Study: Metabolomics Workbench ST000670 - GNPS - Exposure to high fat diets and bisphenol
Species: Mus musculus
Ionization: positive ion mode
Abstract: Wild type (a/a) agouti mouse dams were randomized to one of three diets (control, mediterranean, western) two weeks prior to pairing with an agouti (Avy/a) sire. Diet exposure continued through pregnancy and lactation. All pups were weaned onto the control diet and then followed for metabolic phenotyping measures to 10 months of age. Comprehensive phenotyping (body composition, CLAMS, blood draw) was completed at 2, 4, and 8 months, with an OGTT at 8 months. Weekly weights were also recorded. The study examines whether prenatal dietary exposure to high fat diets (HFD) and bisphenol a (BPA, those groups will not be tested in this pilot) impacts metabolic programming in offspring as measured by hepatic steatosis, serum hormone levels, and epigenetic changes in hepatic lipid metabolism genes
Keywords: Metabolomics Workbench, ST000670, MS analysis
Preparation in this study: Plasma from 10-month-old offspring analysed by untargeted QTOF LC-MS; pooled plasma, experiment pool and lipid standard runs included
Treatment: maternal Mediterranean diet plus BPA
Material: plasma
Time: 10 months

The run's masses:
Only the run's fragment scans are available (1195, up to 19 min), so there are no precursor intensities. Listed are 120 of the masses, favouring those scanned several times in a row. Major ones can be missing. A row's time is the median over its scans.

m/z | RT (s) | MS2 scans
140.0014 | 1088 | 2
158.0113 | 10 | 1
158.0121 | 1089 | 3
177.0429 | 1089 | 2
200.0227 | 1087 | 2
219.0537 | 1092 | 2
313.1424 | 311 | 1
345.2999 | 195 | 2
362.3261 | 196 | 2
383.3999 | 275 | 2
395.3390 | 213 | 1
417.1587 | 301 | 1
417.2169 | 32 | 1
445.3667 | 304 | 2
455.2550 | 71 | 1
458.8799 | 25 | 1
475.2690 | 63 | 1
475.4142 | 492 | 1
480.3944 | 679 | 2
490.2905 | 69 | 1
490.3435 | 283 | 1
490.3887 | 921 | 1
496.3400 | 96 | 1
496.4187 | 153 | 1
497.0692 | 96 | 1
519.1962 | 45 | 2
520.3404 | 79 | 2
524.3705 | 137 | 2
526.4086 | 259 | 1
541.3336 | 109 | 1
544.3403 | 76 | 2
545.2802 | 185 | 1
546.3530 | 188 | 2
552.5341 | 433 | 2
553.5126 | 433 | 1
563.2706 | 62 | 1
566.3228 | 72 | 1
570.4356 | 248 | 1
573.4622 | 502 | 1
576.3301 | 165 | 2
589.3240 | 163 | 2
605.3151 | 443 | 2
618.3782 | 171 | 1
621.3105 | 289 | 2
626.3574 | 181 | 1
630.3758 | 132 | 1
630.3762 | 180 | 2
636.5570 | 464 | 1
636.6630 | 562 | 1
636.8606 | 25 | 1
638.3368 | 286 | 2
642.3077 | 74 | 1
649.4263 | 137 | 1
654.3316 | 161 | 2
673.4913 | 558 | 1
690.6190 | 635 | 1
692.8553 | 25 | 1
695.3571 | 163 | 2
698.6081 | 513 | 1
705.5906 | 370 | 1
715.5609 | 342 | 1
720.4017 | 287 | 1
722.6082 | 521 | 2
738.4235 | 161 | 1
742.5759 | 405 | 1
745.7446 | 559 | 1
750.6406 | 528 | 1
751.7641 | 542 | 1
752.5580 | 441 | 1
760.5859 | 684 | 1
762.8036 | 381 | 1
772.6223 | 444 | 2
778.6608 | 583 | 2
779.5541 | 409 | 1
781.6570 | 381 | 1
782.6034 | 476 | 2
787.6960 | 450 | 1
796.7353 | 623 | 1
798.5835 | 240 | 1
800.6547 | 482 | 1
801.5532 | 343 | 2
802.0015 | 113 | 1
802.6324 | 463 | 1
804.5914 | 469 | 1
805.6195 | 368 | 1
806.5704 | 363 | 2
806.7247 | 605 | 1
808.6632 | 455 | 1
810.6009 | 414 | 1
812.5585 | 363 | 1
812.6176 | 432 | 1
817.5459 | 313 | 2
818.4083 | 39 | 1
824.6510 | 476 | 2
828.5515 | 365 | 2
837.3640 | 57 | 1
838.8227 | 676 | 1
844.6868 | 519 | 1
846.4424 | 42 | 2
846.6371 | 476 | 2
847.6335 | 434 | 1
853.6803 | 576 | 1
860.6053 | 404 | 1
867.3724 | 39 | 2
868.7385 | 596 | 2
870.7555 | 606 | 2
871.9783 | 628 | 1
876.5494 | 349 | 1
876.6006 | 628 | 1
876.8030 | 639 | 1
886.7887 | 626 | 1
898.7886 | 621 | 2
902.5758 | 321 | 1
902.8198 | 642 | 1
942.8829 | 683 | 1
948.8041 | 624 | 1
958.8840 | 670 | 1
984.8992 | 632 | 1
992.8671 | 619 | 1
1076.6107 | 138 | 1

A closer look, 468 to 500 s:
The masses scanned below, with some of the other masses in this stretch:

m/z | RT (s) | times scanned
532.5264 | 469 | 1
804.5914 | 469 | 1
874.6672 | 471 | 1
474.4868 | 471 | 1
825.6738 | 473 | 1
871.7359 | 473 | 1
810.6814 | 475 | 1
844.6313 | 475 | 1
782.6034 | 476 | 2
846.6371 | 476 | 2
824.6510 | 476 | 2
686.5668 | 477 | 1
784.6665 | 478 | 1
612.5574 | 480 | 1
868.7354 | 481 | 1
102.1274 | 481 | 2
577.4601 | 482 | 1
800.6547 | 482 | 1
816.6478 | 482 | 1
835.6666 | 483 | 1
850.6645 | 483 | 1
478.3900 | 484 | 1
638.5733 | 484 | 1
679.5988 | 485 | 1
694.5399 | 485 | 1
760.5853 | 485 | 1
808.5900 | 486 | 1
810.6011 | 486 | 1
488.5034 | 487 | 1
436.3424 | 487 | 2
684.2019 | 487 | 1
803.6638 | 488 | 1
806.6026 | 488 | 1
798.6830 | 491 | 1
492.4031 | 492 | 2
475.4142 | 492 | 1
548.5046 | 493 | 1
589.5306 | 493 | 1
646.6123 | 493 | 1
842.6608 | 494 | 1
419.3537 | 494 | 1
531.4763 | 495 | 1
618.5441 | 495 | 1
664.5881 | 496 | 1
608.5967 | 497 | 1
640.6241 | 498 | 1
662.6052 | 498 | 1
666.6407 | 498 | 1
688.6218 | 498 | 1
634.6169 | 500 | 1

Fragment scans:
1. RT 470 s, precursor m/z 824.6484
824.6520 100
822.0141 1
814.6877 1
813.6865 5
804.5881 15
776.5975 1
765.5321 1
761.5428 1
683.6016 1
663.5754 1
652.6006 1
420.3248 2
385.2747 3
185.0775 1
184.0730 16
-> Lipid: PC O-40:4 (C48H90NO7P, [M+H]+).
Annotated peaks:
  m/z 184.0730 C5H15NO4P+
  m/z 385.2747 C25H37O3+
  m/z 663.5754 C45H75O3+
  m/z 683.6016 C45H79O4+
  m/z 776.5975 C46H83NO6P+
  m/z 824.6520 precursor

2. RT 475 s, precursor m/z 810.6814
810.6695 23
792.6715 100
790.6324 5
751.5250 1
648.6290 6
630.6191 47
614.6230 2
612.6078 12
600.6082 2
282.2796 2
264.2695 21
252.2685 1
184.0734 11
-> A weak lead: HexCer 42:2;O2, C48H91NO8, [M+H]+. Estimated probability 0.55.
Annotated peaks:
  m/z 264.2695 C18H34N+
  m/z 612.6078 C42H78NO+
  m/z 630.6191 C42H80NO2+
  m/z 648.6290 C42H82NO3+
  m/z 792.6715 C48H90NO7+

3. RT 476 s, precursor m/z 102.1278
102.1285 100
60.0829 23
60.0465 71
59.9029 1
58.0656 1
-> Ion formula probably C6H16N+.

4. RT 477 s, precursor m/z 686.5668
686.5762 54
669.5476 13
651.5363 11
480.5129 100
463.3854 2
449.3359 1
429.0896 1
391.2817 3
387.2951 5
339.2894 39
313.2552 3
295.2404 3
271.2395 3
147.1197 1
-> Ion formula probably C43H76NO5+. A better scan would help confirm this. Estimated probability 0.56.
Annotated peaks:
  m/z 339.2894 C21H39O3+
  m/z 480.5129 C32H66NO+
  m/z 651.5363 C43H71O4+
  m/z 669.5476 C43H73O5+
  m/z 686.5762 precursor

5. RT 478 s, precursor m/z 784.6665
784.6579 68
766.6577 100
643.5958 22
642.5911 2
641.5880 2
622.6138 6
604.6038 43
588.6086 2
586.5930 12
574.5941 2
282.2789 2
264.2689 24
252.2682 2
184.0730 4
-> C46H89NO8, [M+H]+: HexCer 18:1;O2/22:0 or an isomer (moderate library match). Belongs to hexosylceramide.
Annotated peaks:
  m/z 252.2682 C17H34N+
  m/z 264.2689 C18H34N+
  m/z 282.2789 C18H36NO+
  m/z 766.6577 C46H88NO7+
  m/z 784.6579 precursor

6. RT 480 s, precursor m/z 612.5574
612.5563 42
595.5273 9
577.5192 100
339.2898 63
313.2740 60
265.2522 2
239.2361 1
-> [M+NH4]+ of DG 16:0_18:1, C37H70O5 (rule-based lipid annotation).
Annotated peaks:
  m/z 313.2740 C19H37O3+
  m/z 339.2898 C21H39O3+
  m/z 577.5192 C37H69O4+
  m/z 595.5273 C37H71O5+
  m/z 612.5563 precursor

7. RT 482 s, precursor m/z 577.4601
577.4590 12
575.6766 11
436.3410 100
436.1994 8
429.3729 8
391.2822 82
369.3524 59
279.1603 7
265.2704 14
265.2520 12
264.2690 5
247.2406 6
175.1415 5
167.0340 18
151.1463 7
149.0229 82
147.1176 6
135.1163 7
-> Low-mass fragments fit 147.1176 C11H15+, 135.1163 C10H15+. Formula: undetermined. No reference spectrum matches.

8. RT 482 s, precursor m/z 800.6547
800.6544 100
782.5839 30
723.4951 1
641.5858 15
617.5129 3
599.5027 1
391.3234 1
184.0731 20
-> [M+H]+ of PC O-38:2, C46H90NO7P (rule-based lipid annotation).
Annotated peaks:
  m/z 184.0731 C5H15NO4P+
  m/z 641.5858 C43H77O3+
  m/z 800.6544 precursor

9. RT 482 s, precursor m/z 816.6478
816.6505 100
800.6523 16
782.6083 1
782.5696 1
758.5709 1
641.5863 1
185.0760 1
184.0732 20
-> Level 3: PC 38:1 | C46H90NO8P | [M+H]+.
Annotated peaks:
  m/z 184.0732 C5H15NO4P+
  m/z 758.5709 C42H81NO8P+
  m/z 816.6505 precursor

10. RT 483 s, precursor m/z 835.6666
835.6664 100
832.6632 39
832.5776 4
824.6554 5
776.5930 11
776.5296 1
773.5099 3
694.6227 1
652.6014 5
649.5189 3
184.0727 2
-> The ion is C47H93N2NaO6P+.

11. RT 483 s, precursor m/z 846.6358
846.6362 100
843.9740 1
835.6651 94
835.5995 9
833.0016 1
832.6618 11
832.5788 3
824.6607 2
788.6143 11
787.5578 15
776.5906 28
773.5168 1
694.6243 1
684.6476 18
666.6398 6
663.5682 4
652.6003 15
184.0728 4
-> This mass peaks at the same time as that of scan 1, and together they fit one molecule, C48H90NO7P, as [M+H]+ there and [M+Na]+ here. The ion is then C48H90NNaO7P+.

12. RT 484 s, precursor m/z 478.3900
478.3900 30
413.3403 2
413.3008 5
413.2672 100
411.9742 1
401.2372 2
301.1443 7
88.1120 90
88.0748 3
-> Ion formula probably C29H52NO4+. A better scan would help confirm this.

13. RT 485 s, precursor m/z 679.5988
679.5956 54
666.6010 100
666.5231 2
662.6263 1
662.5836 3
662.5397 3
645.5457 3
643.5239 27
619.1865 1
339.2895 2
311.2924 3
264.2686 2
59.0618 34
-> Likely inorganic or metal-containing ion. Estimated probability 0.80.

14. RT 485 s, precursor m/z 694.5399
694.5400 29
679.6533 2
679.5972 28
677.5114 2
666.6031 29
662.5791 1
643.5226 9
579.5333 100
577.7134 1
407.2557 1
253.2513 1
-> The ion is C37H77NO8P+.

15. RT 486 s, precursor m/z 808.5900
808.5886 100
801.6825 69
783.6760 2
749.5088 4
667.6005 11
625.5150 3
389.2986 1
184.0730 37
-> The ion is C44H84NNaO8P+.

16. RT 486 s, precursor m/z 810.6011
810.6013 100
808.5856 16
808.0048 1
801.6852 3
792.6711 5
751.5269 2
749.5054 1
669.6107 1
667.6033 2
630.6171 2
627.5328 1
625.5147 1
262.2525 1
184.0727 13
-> The ion is C46H85NO8P+.

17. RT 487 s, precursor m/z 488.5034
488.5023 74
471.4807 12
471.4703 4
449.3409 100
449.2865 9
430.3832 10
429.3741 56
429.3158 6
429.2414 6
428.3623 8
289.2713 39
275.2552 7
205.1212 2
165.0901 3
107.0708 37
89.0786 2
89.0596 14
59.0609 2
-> Ion formula probably C30H66NO3+. A better scan would help confirm this.

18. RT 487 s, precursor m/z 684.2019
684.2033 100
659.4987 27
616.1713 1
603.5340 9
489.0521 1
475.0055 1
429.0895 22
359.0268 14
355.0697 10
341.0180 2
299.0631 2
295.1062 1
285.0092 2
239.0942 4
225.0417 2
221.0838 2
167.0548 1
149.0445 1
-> Likely siloxane background ion. A better scan would help confirm this. Estimated probability 0.93.

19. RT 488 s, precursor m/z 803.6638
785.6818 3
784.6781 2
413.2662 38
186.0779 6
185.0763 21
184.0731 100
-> Ion formula probably C45H92N2O7P+. Estimated probability 0.72.
Annotated peaks:
  m/z 184.0731 C5H15NO4P+

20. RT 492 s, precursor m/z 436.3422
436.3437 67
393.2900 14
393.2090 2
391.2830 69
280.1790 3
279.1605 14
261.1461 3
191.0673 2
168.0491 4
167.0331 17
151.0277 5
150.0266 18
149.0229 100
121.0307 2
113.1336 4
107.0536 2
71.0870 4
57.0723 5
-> C26H46NO4+; most likely C26H42O4 as [M+NH4]+. No structure assigned. Estimated probability 0.82. Class: Benzene and substituted derivatives.
Annotated peaks:
  m/z 149.0229 C8H5O3+
  m/z 167.0331 C8H7O4+
  m/z 279.1605 C16H23O4+
  m/z 391.2830 C24H39O4+
  m/z 436.3437 precursor

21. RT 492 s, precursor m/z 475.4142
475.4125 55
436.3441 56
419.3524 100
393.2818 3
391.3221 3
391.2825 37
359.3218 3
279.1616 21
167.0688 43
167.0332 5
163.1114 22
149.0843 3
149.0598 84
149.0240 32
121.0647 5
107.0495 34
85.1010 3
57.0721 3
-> [M+H]+ of C31H54O3; a weak lead is tetradecyl 3-(3,5-ditert-butyl-4-hydroxyphenyl)propanoate, CCCCCCCCCCCCCCOC(=O)CCc1cc(C(C)(C)C)c(O)c(C(C)(C)C)c1 or something close to it. Estimated probability 0.52. Class: Fatty Acyls.
Annotated peaks:
  m/z 107.0495 C7H7O+
  m/z 121.0647 C8H9O+
  m/z 149.0598 C9H9O2+
  m/z 163.1114 C11H15O+
  m/z 419.3524 C27H47O3+
  m/z 475.4125 precursor

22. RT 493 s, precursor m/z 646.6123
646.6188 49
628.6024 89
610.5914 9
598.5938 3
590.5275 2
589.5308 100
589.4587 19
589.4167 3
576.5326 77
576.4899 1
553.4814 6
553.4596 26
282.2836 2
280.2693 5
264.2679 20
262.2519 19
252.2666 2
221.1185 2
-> The ion is C42H80NO3+. Estimated probability 0.98. Class: Sphingolipids.
Annotated peaks:
  m/z 262.2519 C18H32N+
  m/z 264.2679 C18H34N+
  m/z 576.5326 C37H70NO3+
  m/z 610.5914 C42H76NO+
  m/z 628.6024 C42H78NO2+
  m/z 646.6188 precursor

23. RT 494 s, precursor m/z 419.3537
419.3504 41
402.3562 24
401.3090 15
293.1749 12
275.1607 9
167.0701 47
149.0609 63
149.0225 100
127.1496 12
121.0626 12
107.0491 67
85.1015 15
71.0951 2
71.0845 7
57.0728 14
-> The ion is C27H47O3+. Estimated probability 1.00. Class: Fatty Acyls. May be an in-source fragment.
Annotated peaks:
  m/z 71.0845 C5H11+
  m/z 85.1015 C6H13+
  m/z 107.0491 C7H7O+
  m/z 149.0609 C9H9O2+
  m/z 167.0701 C9H11O3+
  m/z 419.3504 precursor

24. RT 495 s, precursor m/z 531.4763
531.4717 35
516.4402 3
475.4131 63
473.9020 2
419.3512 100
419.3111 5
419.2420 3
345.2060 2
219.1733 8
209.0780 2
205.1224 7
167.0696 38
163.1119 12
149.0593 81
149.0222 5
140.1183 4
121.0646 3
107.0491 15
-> [M+H]+ of C35H62O3; probably Irganox 1076, CCCCCCCCCCCCCCCCCCOC(=O)CCc1cc(C(C)(C)C)c(O)c(C(C)(C)C)c1 or a near isomer. Estimated probability 0.76. Class: Fatty Acyls.
Annotated peaks:
  m/z 107.0491 C7H7O+
  m/z 149.0593 C9H9O2+
  m/z 163.1119 C11H15O+
  m/z 167.0696 C9H11O3+
  m/z 205.1224 C13H17O2+
  m/z 219.1733 C15H23O+
  m/z 419.3512 C27H47O3+
  m/z 475.4131 C31H55O3+
  m/z 531.4717 precursor

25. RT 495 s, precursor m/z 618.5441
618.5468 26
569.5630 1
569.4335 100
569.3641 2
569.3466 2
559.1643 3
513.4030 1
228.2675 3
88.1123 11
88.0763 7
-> Low-mass fragments fit 88.1123 C5H14N+, 88.0763 C4H10NO+. Formula: undetermined. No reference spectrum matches.

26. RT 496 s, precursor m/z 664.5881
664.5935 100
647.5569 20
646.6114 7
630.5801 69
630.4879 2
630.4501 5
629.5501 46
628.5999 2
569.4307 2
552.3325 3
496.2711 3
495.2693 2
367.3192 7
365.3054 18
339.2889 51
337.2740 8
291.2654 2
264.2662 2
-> The ion is best explained as C41H78NO5+.
Annotated peaks:
  m/z 337.2740 C21H37O3+
  m/z 339.2889 C21H39O3+
  m/z 365.3054 C23H41O3+
  m/z 367.3192 C23H43O3+
  m/z 629.5501 C41H73O4+
  m/z 647.5569 C41H75O5+
  m/z 664.5935 precursor

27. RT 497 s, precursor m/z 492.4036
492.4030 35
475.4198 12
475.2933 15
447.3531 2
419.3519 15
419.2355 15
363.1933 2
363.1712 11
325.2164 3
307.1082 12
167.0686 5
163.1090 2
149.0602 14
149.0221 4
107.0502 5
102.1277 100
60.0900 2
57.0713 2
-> Ion formula probably C30H54NO4+. A better scan would help confirm this. Estimated probability 0.69.
Annotated peaks:
  m/z 102.1277 C6H16N+
  m/z 107.0502 C7H7O+
  m/z 149.0602 C9H9O2+
  m/z 419.3519 C27H47O3+
  m/z 492.4030 precursor

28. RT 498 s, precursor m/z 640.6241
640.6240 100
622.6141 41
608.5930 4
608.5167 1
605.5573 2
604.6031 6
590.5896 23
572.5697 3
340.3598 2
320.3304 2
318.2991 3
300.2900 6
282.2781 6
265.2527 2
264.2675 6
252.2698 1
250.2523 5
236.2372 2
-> The ion is C40H82NO4+. Estimated probability 1.00. Class: Sphingolipids.
Annotated peaks:
  m/z 236.2372 C16H30N+
  m/z 250.2523 C17H32N+
  m/z 264.2675 C18H34N+
  m/z 265.2527 C18H33O+
  m/z 282.2781 C18H36NO+
  m/z 300.2900 C18H38NO2+
  m/z 318.2991 C18H40NO3+
  m/z 320.3304 C22H42N+
  m/z 340.3598 C22H46NO+
  m/z 590.5896 C39H76NO2+
  m/z 604.6031 C40H78NO2+
  m/z 622.6141 C40H80NO3+
  m/z 640.6240 precursor

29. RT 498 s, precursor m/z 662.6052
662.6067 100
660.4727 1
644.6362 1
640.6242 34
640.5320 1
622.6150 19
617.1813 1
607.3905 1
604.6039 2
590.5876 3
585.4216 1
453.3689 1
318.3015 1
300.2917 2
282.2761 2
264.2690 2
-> The ion is C40H81NNaO4+. Another ion of the same compound would help confirm this.

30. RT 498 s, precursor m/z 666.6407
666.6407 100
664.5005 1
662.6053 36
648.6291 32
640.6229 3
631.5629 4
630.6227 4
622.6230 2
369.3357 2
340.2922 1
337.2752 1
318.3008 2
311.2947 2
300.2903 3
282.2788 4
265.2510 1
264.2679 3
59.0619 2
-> The ion is C42H84NO4+. Estimated probability 0.99. Class: Sphingolipids.
Annotated peaks:
  m/z 264.2679 C18H34N+
  m/z 282.2788 C18H36NO+
  m/z 300.2903 C18H38NO2+
  m/z 311.2947 C20H39O2+
  m/z 318.3008 C18H40NO3+
  m/z 337.2752 C21H37O3+
  m/z 369.3357 C23H45O3+
  m/z 630.6227 C42H80NO2+
  m/z 640.6229 C40H82NO4+
  m/z 648.6291 C42H82NO3+
  m/z 666.6407 precursor

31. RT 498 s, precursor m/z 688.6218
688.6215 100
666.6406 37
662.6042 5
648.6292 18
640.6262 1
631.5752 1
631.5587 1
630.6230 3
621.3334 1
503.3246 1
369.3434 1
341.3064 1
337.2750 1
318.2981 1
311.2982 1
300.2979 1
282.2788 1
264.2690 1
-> The ion is C42H83NNaO4+. Another ion of the same compound would help confirm this.

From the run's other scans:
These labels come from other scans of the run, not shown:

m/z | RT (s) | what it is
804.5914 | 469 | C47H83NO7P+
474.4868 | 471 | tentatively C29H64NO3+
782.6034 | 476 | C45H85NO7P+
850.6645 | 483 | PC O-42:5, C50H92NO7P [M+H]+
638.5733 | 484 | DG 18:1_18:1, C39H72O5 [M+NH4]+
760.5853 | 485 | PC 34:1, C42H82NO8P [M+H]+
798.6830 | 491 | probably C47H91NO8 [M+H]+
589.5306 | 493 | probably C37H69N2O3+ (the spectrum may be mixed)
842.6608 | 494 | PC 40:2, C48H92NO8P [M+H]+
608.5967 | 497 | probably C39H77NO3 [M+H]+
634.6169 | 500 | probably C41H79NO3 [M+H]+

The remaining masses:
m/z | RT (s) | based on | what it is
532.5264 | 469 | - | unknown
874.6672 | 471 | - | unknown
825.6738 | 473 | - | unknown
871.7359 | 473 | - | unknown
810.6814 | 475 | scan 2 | tentatively HexCer 42:2;O2, C48H91NO8 [M+H]+
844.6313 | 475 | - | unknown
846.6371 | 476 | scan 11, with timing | probably [M+Na]+ of the molecule that gives 824.6510 (PC O-40:4)
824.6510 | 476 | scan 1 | PC O-40:4, C48H90NO7P [M+H]+
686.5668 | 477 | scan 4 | tentatively C43H76NO5+
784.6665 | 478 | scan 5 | tentatively HexCer 18:1;O2/22:0 or an isomer, C46H89NO8 [M+H]+
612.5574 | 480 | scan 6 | DG 16:0_18:1, C37H70O5 [M+NH4]+
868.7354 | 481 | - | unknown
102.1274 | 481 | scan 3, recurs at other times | tentatively C6H16N+ (perhaps background, or a peak's tail)
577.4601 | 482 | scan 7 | unknown
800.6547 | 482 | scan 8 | PC O-38:2, C46H90NO7P [M+H]+
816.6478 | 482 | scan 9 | PC 38:1, C46H90NO8P [M+H]+
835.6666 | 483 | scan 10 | probably C47H93N2NaO6P+
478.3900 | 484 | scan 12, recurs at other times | tentatively C29H52NO4+ (perhaps background, or a peak's tail)
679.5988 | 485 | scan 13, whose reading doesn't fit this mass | unknown
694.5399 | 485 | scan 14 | probably C37H77NO8P+
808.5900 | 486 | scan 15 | probably C44H84NNaO8P+
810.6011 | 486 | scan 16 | probably C46H85NO8P+
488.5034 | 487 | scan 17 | tentatively C30H66NO3+
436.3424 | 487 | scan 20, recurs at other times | probably C26H42O4 [M+NH4]+ (perhaps background, or a peak's tail)
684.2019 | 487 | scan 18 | probably a siloxane background ion
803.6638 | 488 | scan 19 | tentatively C45H92N2O7P+
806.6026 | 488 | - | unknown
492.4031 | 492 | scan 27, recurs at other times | tentatively C30H54NO4+ (perhaps background, or a peak's tail)
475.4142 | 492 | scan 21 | tentatively tetradecyl 3-(3,5-ditert-butyl-4-hydroxyphenyl)propanoate or an isomer, C31H54O3 [M+H]+, usually a lab contaminant
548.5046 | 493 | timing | probably [M+NH4]+ of the molecule that gives 531.4763 (likely Irganox 1076 or an isomer), usually a lab contaminant
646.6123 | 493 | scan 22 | C42H80NO3+
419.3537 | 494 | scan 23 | C27H47O3+
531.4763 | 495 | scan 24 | likely Irganox 1076 or an isomer, C35H62O3 [M+H]+, usually a lab contaminant
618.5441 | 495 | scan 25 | unknown
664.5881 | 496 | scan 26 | C41H78NO5+
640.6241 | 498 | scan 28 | C40H82NO4+
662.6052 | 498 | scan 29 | probably C40H81NNaO4+
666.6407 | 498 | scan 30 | C42H84NO4+
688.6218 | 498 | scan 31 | probably C42H83NNaO4+

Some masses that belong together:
- At 476 s, 2 masses probably come from one molecule, PC O-40:4 (C48H90NO7P): 824.6510 [M+H]+ and 846.6371 [M+Na]+.
- At 495 s, 2 masses probably come from one molecule, likely Irganox 1076 or an isomer (C35H62O3), usually a lab contaminant: 531.4763 [M+H]+ and 548.5046 [M+NH4]+.